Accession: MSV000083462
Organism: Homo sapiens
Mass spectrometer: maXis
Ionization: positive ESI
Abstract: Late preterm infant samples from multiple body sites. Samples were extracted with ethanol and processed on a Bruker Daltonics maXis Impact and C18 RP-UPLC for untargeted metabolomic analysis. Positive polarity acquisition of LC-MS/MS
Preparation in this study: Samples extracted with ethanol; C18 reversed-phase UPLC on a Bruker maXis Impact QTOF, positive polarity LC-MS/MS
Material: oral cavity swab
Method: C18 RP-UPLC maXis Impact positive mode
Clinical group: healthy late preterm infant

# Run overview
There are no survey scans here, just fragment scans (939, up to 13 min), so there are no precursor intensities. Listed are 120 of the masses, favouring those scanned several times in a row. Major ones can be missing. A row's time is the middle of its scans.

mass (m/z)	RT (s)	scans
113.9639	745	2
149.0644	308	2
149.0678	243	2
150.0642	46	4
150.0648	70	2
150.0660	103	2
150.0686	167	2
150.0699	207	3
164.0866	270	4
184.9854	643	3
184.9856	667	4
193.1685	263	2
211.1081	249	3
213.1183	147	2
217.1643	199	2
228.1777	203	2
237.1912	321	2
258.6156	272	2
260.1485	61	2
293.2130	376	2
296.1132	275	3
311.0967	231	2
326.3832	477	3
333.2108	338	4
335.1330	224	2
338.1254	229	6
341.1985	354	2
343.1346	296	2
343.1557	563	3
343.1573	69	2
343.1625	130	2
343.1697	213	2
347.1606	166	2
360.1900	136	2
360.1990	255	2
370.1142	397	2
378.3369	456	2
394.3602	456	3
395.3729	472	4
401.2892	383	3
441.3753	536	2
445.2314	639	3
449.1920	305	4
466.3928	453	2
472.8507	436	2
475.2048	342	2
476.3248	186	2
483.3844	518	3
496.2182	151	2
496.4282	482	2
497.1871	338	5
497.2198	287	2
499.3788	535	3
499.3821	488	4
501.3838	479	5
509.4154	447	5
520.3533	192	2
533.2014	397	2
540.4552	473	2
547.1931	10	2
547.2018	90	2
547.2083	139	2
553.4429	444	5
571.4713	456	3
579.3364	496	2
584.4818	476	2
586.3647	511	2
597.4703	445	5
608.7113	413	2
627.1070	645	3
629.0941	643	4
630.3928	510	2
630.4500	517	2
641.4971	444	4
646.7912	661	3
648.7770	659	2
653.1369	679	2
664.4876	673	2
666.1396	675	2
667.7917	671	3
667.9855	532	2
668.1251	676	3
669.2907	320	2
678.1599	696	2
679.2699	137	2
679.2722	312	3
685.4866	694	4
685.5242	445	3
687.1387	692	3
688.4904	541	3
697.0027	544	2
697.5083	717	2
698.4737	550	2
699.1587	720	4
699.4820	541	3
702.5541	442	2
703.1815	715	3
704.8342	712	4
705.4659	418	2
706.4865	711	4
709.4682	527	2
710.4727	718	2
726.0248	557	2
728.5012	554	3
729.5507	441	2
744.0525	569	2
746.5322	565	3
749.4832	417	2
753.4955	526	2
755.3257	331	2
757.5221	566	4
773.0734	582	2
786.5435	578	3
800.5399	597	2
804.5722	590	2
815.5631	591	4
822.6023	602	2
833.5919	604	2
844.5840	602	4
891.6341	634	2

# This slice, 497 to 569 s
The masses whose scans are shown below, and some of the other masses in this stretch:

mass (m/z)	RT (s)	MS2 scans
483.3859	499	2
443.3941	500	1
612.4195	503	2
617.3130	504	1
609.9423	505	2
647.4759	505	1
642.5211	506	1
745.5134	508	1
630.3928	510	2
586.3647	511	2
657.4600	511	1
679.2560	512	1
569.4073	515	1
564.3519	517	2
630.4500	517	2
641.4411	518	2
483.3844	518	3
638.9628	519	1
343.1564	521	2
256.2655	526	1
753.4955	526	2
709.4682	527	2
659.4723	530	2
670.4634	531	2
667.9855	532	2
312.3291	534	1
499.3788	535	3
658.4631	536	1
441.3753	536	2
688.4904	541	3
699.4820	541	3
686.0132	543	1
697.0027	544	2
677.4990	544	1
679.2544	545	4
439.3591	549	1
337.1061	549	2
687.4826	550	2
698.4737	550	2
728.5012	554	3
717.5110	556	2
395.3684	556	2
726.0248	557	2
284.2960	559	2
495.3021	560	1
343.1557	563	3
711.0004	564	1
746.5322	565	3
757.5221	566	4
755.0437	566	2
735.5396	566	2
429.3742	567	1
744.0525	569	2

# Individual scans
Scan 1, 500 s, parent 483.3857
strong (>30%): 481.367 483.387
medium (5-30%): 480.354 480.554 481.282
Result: C30H52NaO3+; most likely C30H52O3 as [M+Na]+. No structure assigned.

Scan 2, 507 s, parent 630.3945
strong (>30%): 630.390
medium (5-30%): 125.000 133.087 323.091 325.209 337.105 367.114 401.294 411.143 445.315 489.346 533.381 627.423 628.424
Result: Not annotated.

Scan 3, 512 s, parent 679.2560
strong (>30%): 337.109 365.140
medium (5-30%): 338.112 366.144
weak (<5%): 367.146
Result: Tentative formulas, best first: C33H43O15+ 0.25; C40H39O10+ 0.12.

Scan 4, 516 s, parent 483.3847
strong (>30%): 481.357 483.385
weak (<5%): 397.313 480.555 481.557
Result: Best ion formula, uncertain: C30H52NaO3+. This scan alone may not settle the call.

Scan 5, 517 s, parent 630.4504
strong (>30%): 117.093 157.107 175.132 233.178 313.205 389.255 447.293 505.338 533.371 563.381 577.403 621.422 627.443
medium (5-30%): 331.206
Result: Best ion formula, uncertain: C32H65NNaO9+. This ion alone may not settle the call. Confidence 0.57.
Assigned peaks: 117.093 C6H13O2+; 175.132 C9H19O3+

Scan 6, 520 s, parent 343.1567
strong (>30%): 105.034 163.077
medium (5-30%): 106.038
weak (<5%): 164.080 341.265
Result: [M+H]+ of C20H22O5; best candidate, uncertain: Di(propylene glycol) dibenzoate, CC(COCC(C)OC(=O)c1ccccc1)OC(=O)c1ccccc1. Confidence 0.61. Likely class: Benzene and substituted derivatives.
Assigned peaks: 105.034 C7H5O+; 163.077 C10H11O2+ (C10H12O3 lost)
Candidates for C20H22O5 [M+H]+, with the chance of each: 61% Di(propylene glycol) dibenzoate, CC(COCC(C)OC(=O)c1ccccc1)OC(=O)c1ccccc1; 11% 2-(2-benzoyloxypropoxy)propyl benzoate, CC(COC(=O)c1ccccc1)OCC(C)OC(=O)c1ccccc1; 10% 3-(3-benzoyloxypropoxy)propyl benzoate, O=C(OCCCOCCCOC(=O)c1ccccc1)c1ccccc1; 9% 2-(1-benzoyloxypropan-2-yloxy)propyl benzoate, CC(COC(=O)c1ccccc1)OC(C)COC(=O)c1ccccc1; 9% something else

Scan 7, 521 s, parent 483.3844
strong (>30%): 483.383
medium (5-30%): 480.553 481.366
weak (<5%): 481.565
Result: Best ion formula, uncertain: C30H52NaO3+. This scan alone may not settle the call.

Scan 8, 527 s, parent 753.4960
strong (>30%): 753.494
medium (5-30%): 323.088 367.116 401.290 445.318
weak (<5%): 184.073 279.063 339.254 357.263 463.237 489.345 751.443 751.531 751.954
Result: Tentative formulas, best first: C45H69O9+ 0.13.

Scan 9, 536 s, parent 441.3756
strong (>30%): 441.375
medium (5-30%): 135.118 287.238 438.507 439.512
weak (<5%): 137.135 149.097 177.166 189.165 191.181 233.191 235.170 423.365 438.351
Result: Composition C30H49O2+; not identified further. Confidence 1.00. Likely class: Prenol lipids.
Assigned peaks: 135.118 C10H15+; 137.135 C10H17+; 149.097 C10H13O+; 177.166 C13H21+; 189.165 C14H21+; 191.181 C14H23+; 233.191 C16H25O+; 235.170 C15H23O2+; 287.238 C20H31O+ (C10H18O lost); 423.365 C30H47O+ (H2O lost); 441.375 C30H49O2+ precursor

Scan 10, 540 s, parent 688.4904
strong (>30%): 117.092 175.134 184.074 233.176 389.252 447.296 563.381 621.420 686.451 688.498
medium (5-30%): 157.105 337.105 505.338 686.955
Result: No annotation.

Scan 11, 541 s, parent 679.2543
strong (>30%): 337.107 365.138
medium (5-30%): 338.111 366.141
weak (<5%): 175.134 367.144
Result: Tentative formulas, best first: C40H39O10+ 0.20.

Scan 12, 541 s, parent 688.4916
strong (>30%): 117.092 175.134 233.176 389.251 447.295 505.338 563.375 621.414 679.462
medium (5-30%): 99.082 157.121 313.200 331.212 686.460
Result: Best ion formula, uncertain: C37H70NO10+.
Assigned peaks: 99.082 C6H11O+; 117.092 C6H13O2+; 175.134 C9H19O3+; 233.176 C12H25O4+; 313.200 C17H29O5+; 331.212 C17H31O6+; 389.251 C20H37O7+; 447.295 C23H43O8+; 505.338 C26H49O9+ (C11H21NO lost); 563.375 C29H55O10+ (C8H15N lost)

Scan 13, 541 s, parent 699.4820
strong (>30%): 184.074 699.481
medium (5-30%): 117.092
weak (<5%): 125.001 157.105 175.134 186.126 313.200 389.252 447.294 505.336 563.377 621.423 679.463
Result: Tentatively the lipid PC 30:4 (C38H68NO8P, [M+H]+). What was isolated is the M+1 isotope of that ion. Confidence 0.55.

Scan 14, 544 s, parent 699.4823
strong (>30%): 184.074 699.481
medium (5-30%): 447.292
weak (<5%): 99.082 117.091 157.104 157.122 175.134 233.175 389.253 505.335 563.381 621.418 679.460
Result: Tentatively the lipid PC 30:4 (C38H68NO8P, [M+H]+). What was isolated is the M+1 isotope of that ion. Confidence 0.59.

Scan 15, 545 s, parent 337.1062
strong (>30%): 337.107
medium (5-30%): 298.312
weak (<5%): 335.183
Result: Best ion formula, uncertain: C18H18NaO5+. This scan alone may not settle the call.

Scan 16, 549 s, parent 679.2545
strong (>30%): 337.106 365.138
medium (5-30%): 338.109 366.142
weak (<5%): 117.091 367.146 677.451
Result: Tentative formulas, best first: C40H39O10+ 0.14.

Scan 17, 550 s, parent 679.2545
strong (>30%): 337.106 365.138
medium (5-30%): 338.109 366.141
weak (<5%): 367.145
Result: Tentative formulas, best first: C40H39O10+ 0.14.

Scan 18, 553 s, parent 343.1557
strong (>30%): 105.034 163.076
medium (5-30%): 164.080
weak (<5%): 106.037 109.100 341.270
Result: [M+H]+ of C20H22O5; best candidate, uncertain: Di(propylene glycol) dibenzoate, CC(COCC(C)OC(=O)c1ccccc1)OC(=O)c1ccccc1. Confidence 0.61. Likely class: Benzene and substituted derivatives.
Assigned peaks: 105.034 C7H5O+; 163.076 C10H11O2+ (C10H12O3 lost)
Candidates for C20H22O5 [M+H]+, with the chance of each: 61% Di(propylene glycol) dibenzoate, CC(COCC(C)OC(=O)c1ccccc1)OC(=O)c1ccccc1; 11% 2-(2-benzoyloxypropoxy)propyl benzoate, CC(COC(=O)c1ccccc1)OCC(C)OC(=O)c1ccccc1; 10% 3-(3-benzoyloxypropoxy)propyl benzoate, O=C(OCCCOCCCOC(=O)c1ccccc1)c1ccccc1; 9% 2-(1-benzoyloxypropan-2-yloxy)propyl benzoate, CC(COC(=O)c1ccccc1)OC(C)COC(=O)c1ccccc1; 9% something else

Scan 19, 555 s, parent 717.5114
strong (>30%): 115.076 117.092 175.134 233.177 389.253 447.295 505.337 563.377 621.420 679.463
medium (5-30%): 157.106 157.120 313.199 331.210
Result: Unknown.

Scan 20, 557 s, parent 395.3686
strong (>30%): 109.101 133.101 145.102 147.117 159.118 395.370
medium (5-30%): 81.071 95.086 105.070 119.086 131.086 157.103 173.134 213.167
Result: C29H47+; most likely C29H50O2 as [M+H-2H2O]+. No structure assigned. Confidence 0.90. Likely class: Steroids and steroid derivatives.
Assigned peaks: 81.071 C6H9+; 95.086 C7H11+; 105.070 C8H9+; 109.101 C8H13+; 119.086 C9H11+; 131.086 C10H11+; 133.101 C10H13+; 145.102 C11H13+; 147.117 C11H15+; 157.103 C12H13+; 159.118 C12H15+; 173.134 C13H17+; 395.370 C29H47+ precursor

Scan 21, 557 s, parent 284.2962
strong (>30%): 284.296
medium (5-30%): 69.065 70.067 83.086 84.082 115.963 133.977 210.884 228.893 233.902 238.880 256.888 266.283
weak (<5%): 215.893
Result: C18H38NO+; most likely C18H37NO as [M+H]+. No structure assigned.

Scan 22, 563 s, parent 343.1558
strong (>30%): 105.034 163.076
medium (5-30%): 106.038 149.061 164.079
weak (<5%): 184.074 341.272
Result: [M+H]+ of C20H22O5; best candidate, uncertain: Di(propylene glycol) dibenzoate, CC(COCC(C)OC(=O)c1ccccc1)OC(=O)c1ccccc1. Confidence 0.60. Likely class: Benzene and substituted derivatives.
Assigned peaks: 105.034 C7H5O+; 149.061 C9H9O2+ (C11H14O3 lost); 163.076 C10H11O2+ (C10H12O3 lost)
Candidates for C20H22O5 [M+H]+, with the chance of each: 60% Di(propylene glycol) dibenzoate, CC(COCC(C)OC(=O)c1ccccc1)OC(=O)c1ccccc1; 11% 2-(2-benzoyloxypropoxy)propyl benzoate, CC(COC(=O)c1ccccc1)OCC(C)OC(=O)c1ccccc1; 10% 3-(3-benzoyloxypropoxy)propyl benzoate, O=C(OCCCOCCCOC(=O)c1ccccc1)c1ccccc1; 9% 2-(1-benzoyloxypropan-2-yloxy)propyl benzoate, CC(COC(=O)c1ccccc1)OC(C)COC(=O)c1ccccc1; 10% something else

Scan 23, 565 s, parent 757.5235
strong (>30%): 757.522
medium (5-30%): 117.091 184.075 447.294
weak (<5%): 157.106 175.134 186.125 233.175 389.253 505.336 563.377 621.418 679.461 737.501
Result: Best ion formula, uncertain: C42H75N2NaO6P+. This ion alone may not settle the call. Confidence 0.87.
Assigned peaks: 117.091 C6H13O2+; 175.134 C9H19O3+; 186.125 C11H17NNa+; 757.522 C42H75N2NaO6P+ precursor

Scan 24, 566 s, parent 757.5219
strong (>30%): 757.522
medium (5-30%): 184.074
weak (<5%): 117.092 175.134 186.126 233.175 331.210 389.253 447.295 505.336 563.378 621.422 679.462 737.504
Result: Best ion formula, uncertain: C42H75N2NaO6P+. This ion alone may not settle the call. Confidence 0.85.
Assigned peaks: 117.092 C6H13O2+; 175.134 C9H19O3+; 757.522 C42H75N2NaO6P+ precursor

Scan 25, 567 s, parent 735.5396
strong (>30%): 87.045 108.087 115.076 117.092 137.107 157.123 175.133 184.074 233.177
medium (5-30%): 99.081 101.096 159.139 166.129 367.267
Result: Best ion formula, uncertain: C42H76N2O6P+. This scan alone may not settle the call. Confidence 0.80.
Assigned peaks: 87.045 C4H7O2+; 99.081 C6H11O+; 101.096 C6H13O+; 115.076 C6H11O2+; 117.092 C6H13O2+; 157.123 C9H17O2+; 159.139 C9H19O2+; 175.133 C9H19O3+; 184.074 C5H15NO4P+; 367.267 C25H35O2+

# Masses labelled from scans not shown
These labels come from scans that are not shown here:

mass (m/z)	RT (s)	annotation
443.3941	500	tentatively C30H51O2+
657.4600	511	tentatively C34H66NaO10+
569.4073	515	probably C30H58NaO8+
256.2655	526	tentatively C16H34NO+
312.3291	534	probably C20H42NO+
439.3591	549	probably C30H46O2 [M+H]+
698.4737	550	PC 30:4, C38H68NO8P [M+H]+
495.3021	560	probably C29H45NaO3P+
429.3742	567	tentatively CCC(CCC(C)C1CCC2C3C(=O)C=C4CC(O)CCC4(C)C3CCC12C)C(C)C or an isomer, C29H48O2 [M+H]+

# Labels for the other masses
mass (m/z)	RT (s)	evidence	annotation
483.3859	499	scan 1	probably C30H52O3 [M+Na]+
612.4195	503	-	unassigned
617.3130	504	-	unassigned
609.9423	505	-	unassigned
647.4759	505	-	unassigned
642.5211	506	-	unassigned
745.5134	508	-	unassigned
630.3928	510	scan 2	unassigned
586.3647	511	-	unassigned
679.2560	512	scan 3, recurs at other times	unassigned (perhaps background, or a peak's tail)
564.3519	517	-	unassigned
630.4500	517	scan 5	tentatively C32H65NNaO9+
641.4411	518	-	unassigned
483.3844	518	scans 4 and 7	tentatively C30H52NaO3+
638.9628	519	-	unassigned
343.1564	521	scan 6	tentatively Di(propylene glycol) dibenzoate, C20H22O5 [M+H]+, usually a lab contaminant
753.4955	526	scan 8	unassigned
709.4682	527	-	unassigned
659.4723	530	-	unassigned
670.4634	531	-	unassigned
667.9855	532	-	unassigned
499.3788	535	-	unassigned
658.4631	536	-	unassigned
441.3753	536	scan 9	C30H49O2+
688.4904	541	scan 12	tentatively C37H70NO10+
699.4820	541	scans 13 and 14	perhaps an isotope peak of C38H69NO8P+
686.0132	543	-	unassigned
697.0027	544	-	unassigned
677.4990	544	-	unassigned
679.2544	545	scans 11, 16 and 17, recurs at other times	unassigned (perhaps background, or a peak's tail)
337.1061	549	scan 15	tentatively C18H18NaO5+
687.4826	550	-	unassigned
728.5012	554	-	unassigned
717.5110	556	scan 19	unassigned
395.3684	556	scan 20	probably C29H50O2 [M+H-2H2O]+
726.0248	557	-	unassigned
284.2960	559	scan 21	probably C18H37NO [M+H]+
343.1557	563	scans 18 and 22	tentatively Di(propylene glycol) dibenzoate, C20H22O5 [M+H]+, usually a lab contaminant
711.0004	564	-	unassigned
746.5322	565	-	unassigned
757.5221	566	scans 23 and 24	tentatively C42H75N2NaO6P+
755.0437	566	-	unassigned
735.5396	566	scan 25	tentatively C42H76N2O6P+
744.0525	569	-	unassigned